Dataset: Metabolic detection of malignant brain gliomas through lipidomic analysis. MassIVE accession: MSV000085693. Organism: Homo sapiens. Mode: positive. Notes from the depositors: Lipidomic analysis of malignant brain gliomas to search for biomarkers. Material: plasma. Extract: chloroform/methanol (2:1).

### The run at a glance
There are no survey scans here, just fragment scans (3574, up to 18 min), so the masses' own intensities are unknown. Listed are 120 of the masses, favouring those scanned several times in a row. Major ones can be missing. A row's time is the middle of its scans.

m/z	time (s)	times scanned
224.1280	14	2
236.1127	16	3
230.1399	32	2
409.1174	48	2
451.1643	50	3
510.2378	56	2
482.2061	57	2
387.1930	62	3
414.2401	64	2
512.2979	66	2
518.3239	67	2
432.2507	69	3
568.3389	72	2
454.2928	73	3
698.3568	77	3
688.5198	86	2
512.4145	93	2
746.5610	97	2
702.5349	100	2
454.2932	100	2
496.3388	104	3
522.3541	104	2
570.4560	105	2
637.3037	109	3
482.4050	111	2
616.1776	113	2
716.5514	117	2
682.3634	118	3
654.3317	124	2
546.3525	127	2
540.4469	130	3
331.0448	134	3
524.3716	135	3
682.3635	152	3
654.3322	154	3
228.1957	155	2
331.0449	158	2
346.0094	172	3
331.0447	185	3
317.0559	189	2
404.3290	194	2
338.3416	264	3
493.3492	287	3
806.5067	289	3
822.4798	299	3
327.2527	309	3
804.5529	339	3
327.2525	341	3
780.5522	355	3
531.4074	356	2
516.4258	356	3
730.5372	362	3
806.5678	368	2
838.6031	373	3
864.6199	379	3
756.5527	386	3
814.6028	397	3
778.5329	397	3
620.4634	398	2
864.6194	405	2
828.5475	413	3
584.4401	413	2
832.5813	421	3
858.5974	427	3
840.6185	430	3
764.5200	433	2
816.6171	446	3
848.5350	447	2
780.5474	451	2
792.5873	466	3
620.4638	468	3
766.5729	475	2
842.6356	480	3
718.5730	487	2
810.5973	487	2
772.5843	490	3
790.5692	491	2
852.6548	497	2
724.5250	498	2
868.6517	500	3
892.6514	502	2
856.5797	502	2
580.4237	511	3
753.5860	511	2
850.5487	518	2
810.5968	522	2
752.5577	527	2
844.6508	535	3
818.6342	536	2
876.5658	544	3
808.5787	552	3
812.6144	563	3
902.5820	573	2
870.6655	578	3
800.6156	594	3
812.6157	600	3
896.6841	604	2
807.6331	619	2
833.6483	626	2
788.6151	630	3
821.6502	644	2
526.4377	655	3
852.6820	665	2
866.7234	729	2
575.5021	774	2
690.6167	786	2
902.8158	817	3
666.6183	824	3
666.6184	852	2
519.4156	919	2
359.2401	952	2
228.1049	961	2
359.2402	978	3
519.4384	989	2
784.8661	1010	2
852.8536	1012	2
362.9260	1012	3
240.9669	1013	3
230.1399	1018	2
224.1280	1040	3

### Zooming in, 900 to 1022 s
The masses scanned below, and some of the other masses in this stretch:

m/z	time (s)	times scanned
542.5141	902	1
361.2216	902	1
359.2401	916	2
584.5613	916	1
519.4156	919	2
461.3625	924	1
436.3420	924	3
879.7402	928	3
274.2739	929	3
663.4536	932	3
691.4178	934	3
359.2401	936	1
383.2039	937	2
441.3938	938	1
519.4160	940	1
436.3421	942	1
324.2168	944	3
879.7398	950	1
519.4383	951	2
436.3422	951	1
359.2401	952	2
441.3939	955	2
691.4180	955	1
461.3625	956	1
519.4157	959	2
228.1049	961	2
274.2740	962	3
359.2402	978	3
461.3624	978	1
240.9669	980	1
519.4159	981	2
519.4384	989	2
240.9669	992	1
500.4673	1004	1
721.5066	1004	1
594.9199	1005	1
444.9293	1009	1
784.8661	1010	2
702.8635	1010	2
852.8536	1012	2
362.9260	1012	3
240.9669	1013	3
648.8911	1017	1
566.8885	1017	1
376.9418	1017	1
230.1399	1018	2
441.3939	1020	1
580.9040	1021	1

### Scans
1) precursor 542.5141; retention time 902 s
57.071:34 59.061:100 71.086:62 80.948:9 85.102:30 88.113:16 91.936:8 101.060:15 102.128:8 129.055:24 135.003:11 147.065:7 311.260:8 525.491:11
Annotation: Mass differences fit NH3 to 525.491. Fragments with one fitting formula: 102.128 C6H16N+, 88.113 C5H14N+, 85.102 C6H13+, 71.086 C5H11+, 59.061 C2H7N2+, 57.071 C4H9+. No confident formula. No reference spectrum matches.

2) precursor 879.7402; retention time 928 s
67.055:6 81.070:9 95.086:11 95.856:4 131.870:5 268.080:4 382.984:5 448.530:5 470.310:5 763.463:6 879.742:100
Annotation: Ion C52H99N2O8+, likely [M+NH4]+ of C52H95NO8; structure open.
Fragment ions:
67.055 C5H7+
81.070 C6H9+
95.086 C7H11+
879.742 precursor

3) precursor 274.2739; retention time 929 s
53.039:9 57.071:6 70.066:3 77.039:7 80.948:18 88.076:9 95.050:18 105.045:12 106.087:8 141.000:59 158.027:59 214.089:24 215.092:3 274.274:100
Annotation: Composition C16H36NO2+; not identified further. Much of the strong signal is not assigned to this ion.

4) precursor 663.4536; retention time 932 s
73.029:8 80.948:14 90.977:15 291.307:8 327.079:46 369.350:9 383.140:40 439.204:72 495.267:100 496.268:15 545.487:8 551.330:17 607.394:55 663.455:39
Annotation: Likely Tris(2,4-di-tert-butylphenyl)phosphate, CC(C)(C)c1ccc(OP(=O)(Oc2ccc(C(C)(C)C)cc2C(C)(C)C)Oc2ccc(C(C)(C)C)cc2C(C)(C)C)c(C(C)(C)C)c1 or a close isomer (C42H63O4P, [M+H]+). Likely class: Organic phosphoric acids and derivatives.
Fragment ions:
291.307 C21H39+
327.079 C18H16O4P+
383.140 C22H24O4P+
439.204 C26H32O4P+
495.267 C30H40O4P+
551.330 C34H48O4P+
607.394 C38H56O4P+
663.455 precursor
Ranked candidates for C42H63O4P [M+H]+:
Tris(2,4-di-tert-butylphenyl)phosphate, CC(C)(C)c1ccc(OP(=O)(Oc2ccc(C(C)(C)C)cc2C(C)(C)C)Oc2ccc(C(C)(C)C)cc2C(C)(C)C)c(C(C)(C)C)c1, p=30%
tris(3,5-ditert-butylphenyl) phosphate, CC(C)(C)c1cc(OP(=O)(Oc2cc(C(C)(C)C)cc(C(C)(C)C)c2)Oc2cc(C(C)(C)C)cc(C(C)(C)C)c2)cc(C(C)(C)C)c1, p=5%
tris[2-(2,4,4-trimethylpentan-2-yl)phenyl] phosphate, CC(C)(C)CC(C)(C)c1ccccc1OP(=O)(Oc1ccccc1C(C)(C)CC(C)(C)C)Oc1ccccc1C(C)(C)CC(C)(C)C, p=5%
something else, p=60%

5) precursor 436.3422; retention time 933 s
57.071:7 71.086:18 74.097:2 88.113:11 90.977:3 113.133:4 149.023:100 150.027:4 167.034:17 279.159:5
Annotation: Ion C26H46NO4+, likely [M+NH4]+ of C26H42O4; structure open. Likely class: Benzene and substituted derivatives.
Fragment ions:
57.071 C4H9+
71.086 C5H11+
149.023 C8H5O3+
167.034 C8H7O4+
279.159 C16H23O4+
Ranked candidates for C26H42O4 [M+NH4]+:
Dinonyl phthalate, CCCCCCCCCOC(=O)c1ccccc1C(=O)OCCCCCCCCC, p=11%
Octyl decyl phthalate, CCCCCCCCCCOC(=O)c1ccccc1C(=O)OCCCCCCCC, p=5%
1-O-heptyl 2-O-undecyl benzene-1,2-dicarboxylate, CCCCCCCCCCCOC(=O)c1ccccc1C(=O)OCCCCCCC, p=4%
bis(2-ethylheptyl) benzene-1,2-dicarboxylate, CCCCCC(CC)COC(=O)c1ccccc1C(=O)OCC(CC)CCCCC, p=3%
something else, p=77%

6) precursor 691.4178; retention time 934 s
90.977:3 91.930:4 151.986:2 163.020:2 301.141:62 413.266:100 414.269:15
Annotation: Ion C40H60NaO8+, likely [M+Na]+ of C40H60O8; structure open.
Fragment ions:
301.141 C16H22NaO4+
413.266 C24H38NaO4+

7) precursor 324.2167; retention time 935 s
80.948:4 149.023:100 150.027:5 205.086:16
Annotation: Tentatively 2-O-(3-methylbutyl) 1-O-pentyl benzene-1,2-dicarboxylate, CCCCCOC(=O)c1ccccc1C(=O)OCCC(C)C or a related isomer (C18H26O4, [M+NH4]+). Likely class: Benzene and substituted derivatives.
Fragment ions:
149.023 C8H5O3+

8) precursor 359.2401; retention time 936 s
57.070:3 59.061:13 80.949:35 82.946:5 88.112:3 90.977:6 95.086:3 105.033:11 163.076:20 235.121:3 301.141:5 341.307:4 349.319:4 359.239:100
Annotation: Composition C17H36NaO6+; not identified further. Another ion of the same compound would help confirm this.

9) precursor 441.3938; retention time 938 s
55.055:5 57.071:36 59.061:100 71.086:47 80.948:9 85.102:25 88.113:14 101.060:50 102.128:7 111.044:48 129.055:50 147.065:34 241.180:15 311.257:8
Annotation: Ion C27H53O4+, likely [M+H]+ of C27H52O4; structure open. Likely class: Fatty Acyls.
Fragment ions:
55.055 C4H7+
57.071 C4H9+
71.086 C5H11+
85.102 C6H13+
101.060 C5H9O2+
111.044 C6H7O2+
129.055 C6H9O3+
147.065 C6H11O4+
241.180 C14H25O3+
311.257 C19H35O3+
Ranked candidates for C27H52O4 [M+H]+:
CCCCCCCCCCCCCOC(=O)CCCCC(=O)OCCCCCCCC (in silico), p=14%
something else, p=86%

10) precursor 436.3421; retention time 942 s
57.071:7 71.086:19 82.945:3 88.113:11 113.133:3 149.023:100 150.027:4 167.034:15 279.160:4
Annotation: Ion C26H46NO4+, likely [M+NH4]+ of C26H42O4; structure open.
Fragment ions:
57.071 C4H9+
71.086 C5H11+
149.023 C8H5O3+
167.034 C8H7O4+
279.160 C16H23O4+
Ranked candidates for C26H42O4 [M+NH4]+:
Dinonyl phthalate, CCCCCCCCCOC(=O)c1ccccc1C(=O)OCCCCCCCCC, p=11%
Octyl decyl phthalate, CCCCCCCCCCOC(=O)c1ccccc1C(=O)OCCCCCCCC, p=5%
1-O-heptyl 2-O-undecyl benzene-1,2-dicarboxylate, CCCCCCCCCCCOC(=O)c1ccccc1C(=O)OCCCCCCC, p=4%
bis(2-ethylheptyl) benzene-1,2-dicarboxylate, CCCCCC(CC)COC(=O)c1ccccc1C(=O)OCC(CC)CCCCC, p=3%
something else, p=77%

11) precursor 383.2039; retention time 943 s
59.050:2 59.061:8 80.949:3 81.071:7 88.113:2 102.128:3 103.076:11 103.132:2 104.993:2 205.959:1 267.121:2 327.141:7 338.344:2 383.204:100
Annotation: Likely Tributyl citrate, CCCCOC(=O)CC(O)(CC(=O)OCCCC)C(=O)OCCCC (C18H32O7, [M+Na]+).
Fragment ions:
59.050 C3H7O+
81.071 C6H9+
103.076 C5H11O2+ (*C(=O)OCCCC)
267.121 C12H20NaO5+
327.141 C14H24NaO7+
383.204 precursor
Ranked candidates for C18H32O7 [M+Na]+:
Tributyl citrate, CCCCOC(=O)CC(O)(CC(=O)OCCCC)C(=O)OCCCC, p=70%
something else, p=30%

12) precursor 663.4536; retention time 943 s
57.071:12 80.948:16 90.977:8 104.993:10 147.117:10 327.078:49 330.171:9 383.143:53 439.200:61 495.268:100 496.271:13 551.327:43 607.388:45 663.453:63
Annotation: Ion C42H64O4P+, likely [M+H]+ of C42H63O4P; structure open. This scan alone may not settle the call.
Fragment ions:
57.071 C4H9+
147.117 C11H15+
327.078 C18H16O4P+
383.143 C22H24O4P+
495.268 C30H40O4P+
551.327 C34H48O4P+
663.453 precursor

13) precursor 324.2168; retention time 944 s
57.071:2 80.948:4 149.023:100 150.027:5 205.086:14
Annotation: Tentatively 2-O-(3-methylbutyl) 1-O-pentyl benzene-1,2-dicarboxylate, CCCCCOC(=O)c1ccccc1C(=O)OCCC(C)C or a related isomer (C18H26O4, [M+NH4]+). Likely class: Benzene and substituted derivatives.
Fragment ions:
149.023 C8H5O3+

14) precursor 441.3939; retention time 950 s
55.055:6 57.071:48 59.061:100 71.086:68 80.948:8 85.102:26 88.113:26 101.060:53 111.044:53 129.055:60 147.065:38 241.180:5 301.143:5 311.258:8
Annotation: Ion C27H53O4+, likely [M+H]+ of C27H52O4; structure open. Likely class: Fatty Acyls.
Fragment ions:
55.055 C4H7+
57.071 C4H9+
71.086 C5H11+
85.102 C6H13+
101.060 C5H9O2+
111.044 C6H7O2+
129.055 C6H9O3+
147.065 C6H11O4+
241.180 C14H25O3+
311.258 C19H35O3+
Ranked candidates for C27H52O4 [M+H]+:
CCCCCCCCCCCCCOC(=O)CCCCC(=O)OCCCCCCCC (in silico), p=14%
something else, p=86%

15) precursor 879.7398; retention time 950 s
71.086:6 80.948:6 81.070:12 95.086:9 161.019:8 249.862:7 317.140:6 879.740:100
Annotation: A weak lead: HexCer 46:4;O2, C52H95NO8, [M+NH4]+.
Fragment ions:
71.086 C5H11+
81.070 C6H9+
95.086 C7H11+
161.019 C4H5N2O5+
317.140 C18H21O5+
879.740 precursor

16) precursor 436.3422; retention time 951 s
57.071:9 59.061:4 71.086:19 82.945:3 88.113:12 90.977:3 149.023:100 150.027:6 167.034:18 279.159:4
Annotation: Ion C26H46NO4+, likely [M+NH4]+ of C26H42O4; structure open. Likely class: Benzene and substituted derivatives.
Fragment ions:
57.071 C4H9+
71.086 C5H11+
149.023 C8H5O3+
167.034 C8H7O4+
Ranked candidates for C26H42O4 [M+NH4]+:
Dinonyl phthalate, CCCCCCCCCOC(=O)c1ccccc1C(=O)OCCCCCCCCC, p=11%
Octyl decyl phthalate, CCCCCCCCCCOC(=O)c1ccccc1C(=O)OCCCCCCCC, p=5%
1-O-heptyl 2-O-undecyl benzene-1,2-dicarboxylate, CCCCCCCCCCCOC(=O)c1ccccc1C(=O)OCCCCCCC, p=4%
bis(2-ethylheptyl) benzene-1,2-dicarboxylate, CCCCCC(CC)COC(=O)c1ccccc1C(=O)OCC(CC)CCCCC, p=3%
something else, p=77%

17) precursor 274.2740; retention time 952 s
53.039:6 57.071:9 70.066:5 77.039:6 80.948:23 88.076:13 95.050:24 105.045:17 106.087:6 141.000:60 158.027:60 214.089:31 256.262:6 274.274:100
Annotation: Composition C16H36NO2+; not identified further. Much of the strong signal is not assigned to this ion.

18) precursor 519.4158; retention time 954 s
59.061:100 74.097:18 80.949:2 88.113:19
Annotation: Tentative formulas, best first: C31H55N2O4+ 0.74. Top candidate: [M+H]+ of C31H54N2O4. Assuming C31H55N2O4+: fragment formulas: 88.113 C5H14N+, 74.097 C4H12N+, 59.061 C2H7N2+. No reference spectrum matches.

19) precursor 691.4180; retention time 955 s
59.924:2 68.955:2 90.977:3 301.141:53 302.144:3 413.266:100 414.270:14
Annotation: Ion C40H60NaO8+, likely [M+Na]+ of C40H60O8; structure open.
Fragment ions:
301.141 C16H22NaO4+
413.266 C24H38NaO4+

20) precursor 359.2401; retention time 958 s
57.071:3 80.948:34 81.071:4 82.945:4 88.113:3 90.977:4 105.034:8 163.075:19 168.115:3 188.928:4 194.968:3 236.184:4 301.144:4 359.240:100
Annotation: Composition C17H36NaO6+; not identified further. Another ion of the same compound would help confirm this.

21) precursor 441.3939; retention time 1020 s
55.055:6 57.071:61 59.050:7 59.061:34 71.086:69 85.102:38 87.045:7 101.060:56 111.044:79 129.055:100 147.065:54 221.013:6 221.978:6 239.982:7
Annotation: Ion C27H53O4+, likely [M+H]+ of C27H52O4; structure open. Likely class: Fatty Acyls.
Fragment ions:
55.055 C4H7+
57.071 C4H9+
59.050 C3H7O+
71.086 C5H11+
85.102 C6H13+
87.045 C4H7O2+
101.060 C5H9O2+
111.044 C6H7O2+
129.055 C6H9O3+
147.065 C6H11O4+
Ranked candidates for C27H52O4 [M+H]+:
CCCCCCCCCCCCCOC(=O)CCCCC(=O)OCCCCCCCC (in silico), p=14%
something else, p=86%

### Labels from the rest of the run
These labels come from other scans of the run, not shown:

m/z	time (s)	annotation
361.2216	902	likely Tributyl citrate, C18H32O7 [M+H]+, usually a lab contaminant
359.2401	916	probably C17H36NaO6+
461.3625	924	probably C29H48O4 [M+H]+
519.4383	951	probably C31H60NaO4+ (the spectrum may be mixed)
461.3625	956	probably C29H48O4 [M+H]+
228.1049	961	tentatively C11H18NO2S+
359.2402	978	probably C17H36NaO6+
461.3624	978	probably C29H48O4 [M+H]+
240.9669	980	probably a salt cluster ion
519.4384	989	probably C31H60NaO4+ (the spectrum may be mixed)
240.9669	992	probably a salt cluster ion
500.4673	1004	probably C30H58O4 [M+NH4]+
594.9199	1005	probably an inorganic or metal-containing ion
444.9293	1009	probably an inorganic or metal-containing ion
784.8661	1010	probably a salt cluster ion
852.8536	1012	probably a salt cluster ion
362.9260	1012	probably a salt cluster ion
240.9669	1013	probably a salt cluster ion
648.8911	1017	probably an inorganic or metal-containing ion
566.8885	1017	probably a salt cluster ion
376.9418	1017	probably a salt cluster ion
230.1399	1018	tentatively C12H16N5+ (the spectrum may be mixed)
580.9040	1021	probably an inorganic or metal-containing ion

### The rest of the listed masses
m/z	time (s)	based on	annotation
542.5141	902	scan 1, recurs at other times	unknown (perhaps background, or a peak's tail)
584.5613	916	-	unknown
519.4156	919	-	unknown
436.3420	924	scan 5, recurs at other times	probably C26H42O4 [M+NH4]+ (perhaps background, or a peak's tail)
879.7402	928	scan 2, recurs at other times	probably C52H95NO8 [M+NH4]+ (perhaps background, or a peak's tail)
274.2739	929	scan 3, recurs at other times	probably C16H36NO2+ (the spectrum may be mixed) (perhaps background, or a peak's tail)
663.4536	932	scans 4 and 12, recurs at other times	likely Tris(2,4-di-tert-butylphenyl)phosphate or an isomer, C42H63O4P [M+H]+, usually a lab contaminant (perhaps background, or a peak's tail)
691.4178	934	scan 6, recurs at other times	probably C40H60O8 [M+Na]+ (perhaps background, or a peak's tail)
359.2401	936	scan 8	probably C17H36NaO6+
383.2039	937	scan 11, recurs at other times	likely Tributyl citrate, C18H32O7 [M+Na]+, usually a lab contaminant (perhaps background, or a peak's tail)
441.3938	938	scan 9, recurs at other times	probably C27H52O4 [M+H]+ (perhaps background, or a peak's tail)
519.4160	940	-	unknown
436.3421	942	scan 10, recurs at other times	probably C26H42O4 [M+NH4]+ (perhaps background, or a peak's tail)
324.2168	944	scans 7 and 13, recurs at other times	tentatively 2-O-(3-methylbutyl) 1-O-pentyl benzene-1,2-dicarboxylate or an isomer, C18H26O4 [M+NH4]+, usually a lab contaminant (perhaps background, or a peak's tail)
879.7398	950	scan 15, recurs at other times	tentatively HexCer 46:4;O2, C52H95NO8 [M+NH4]+ (perhaps background, or a peak's tail)
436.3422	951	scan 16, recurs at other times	probably C26H42O4 [M+NH4]+ (perhaps background, or a peak's tail)
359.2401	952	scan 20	probably C17H36NaO6+
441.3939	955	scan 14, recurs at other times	probably C27H52O4 [M+H]+ (perhaps background, or a peak's tail)
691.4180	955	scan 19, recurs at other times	probably C40H60O8 [M+Na]+ (perhaps background, or a peak's tail)
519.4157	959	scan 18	unknown
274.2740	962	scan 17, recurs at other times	probably C16H36NO2+ (the spectrum may be mixed) (perhaps background, or a peak's tail)
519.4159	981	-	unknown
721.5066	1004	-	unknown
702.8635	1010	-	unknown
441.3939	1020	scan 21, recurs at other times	probably C27H52O4 [M+H]+ (perhaps background, or a peak's tail)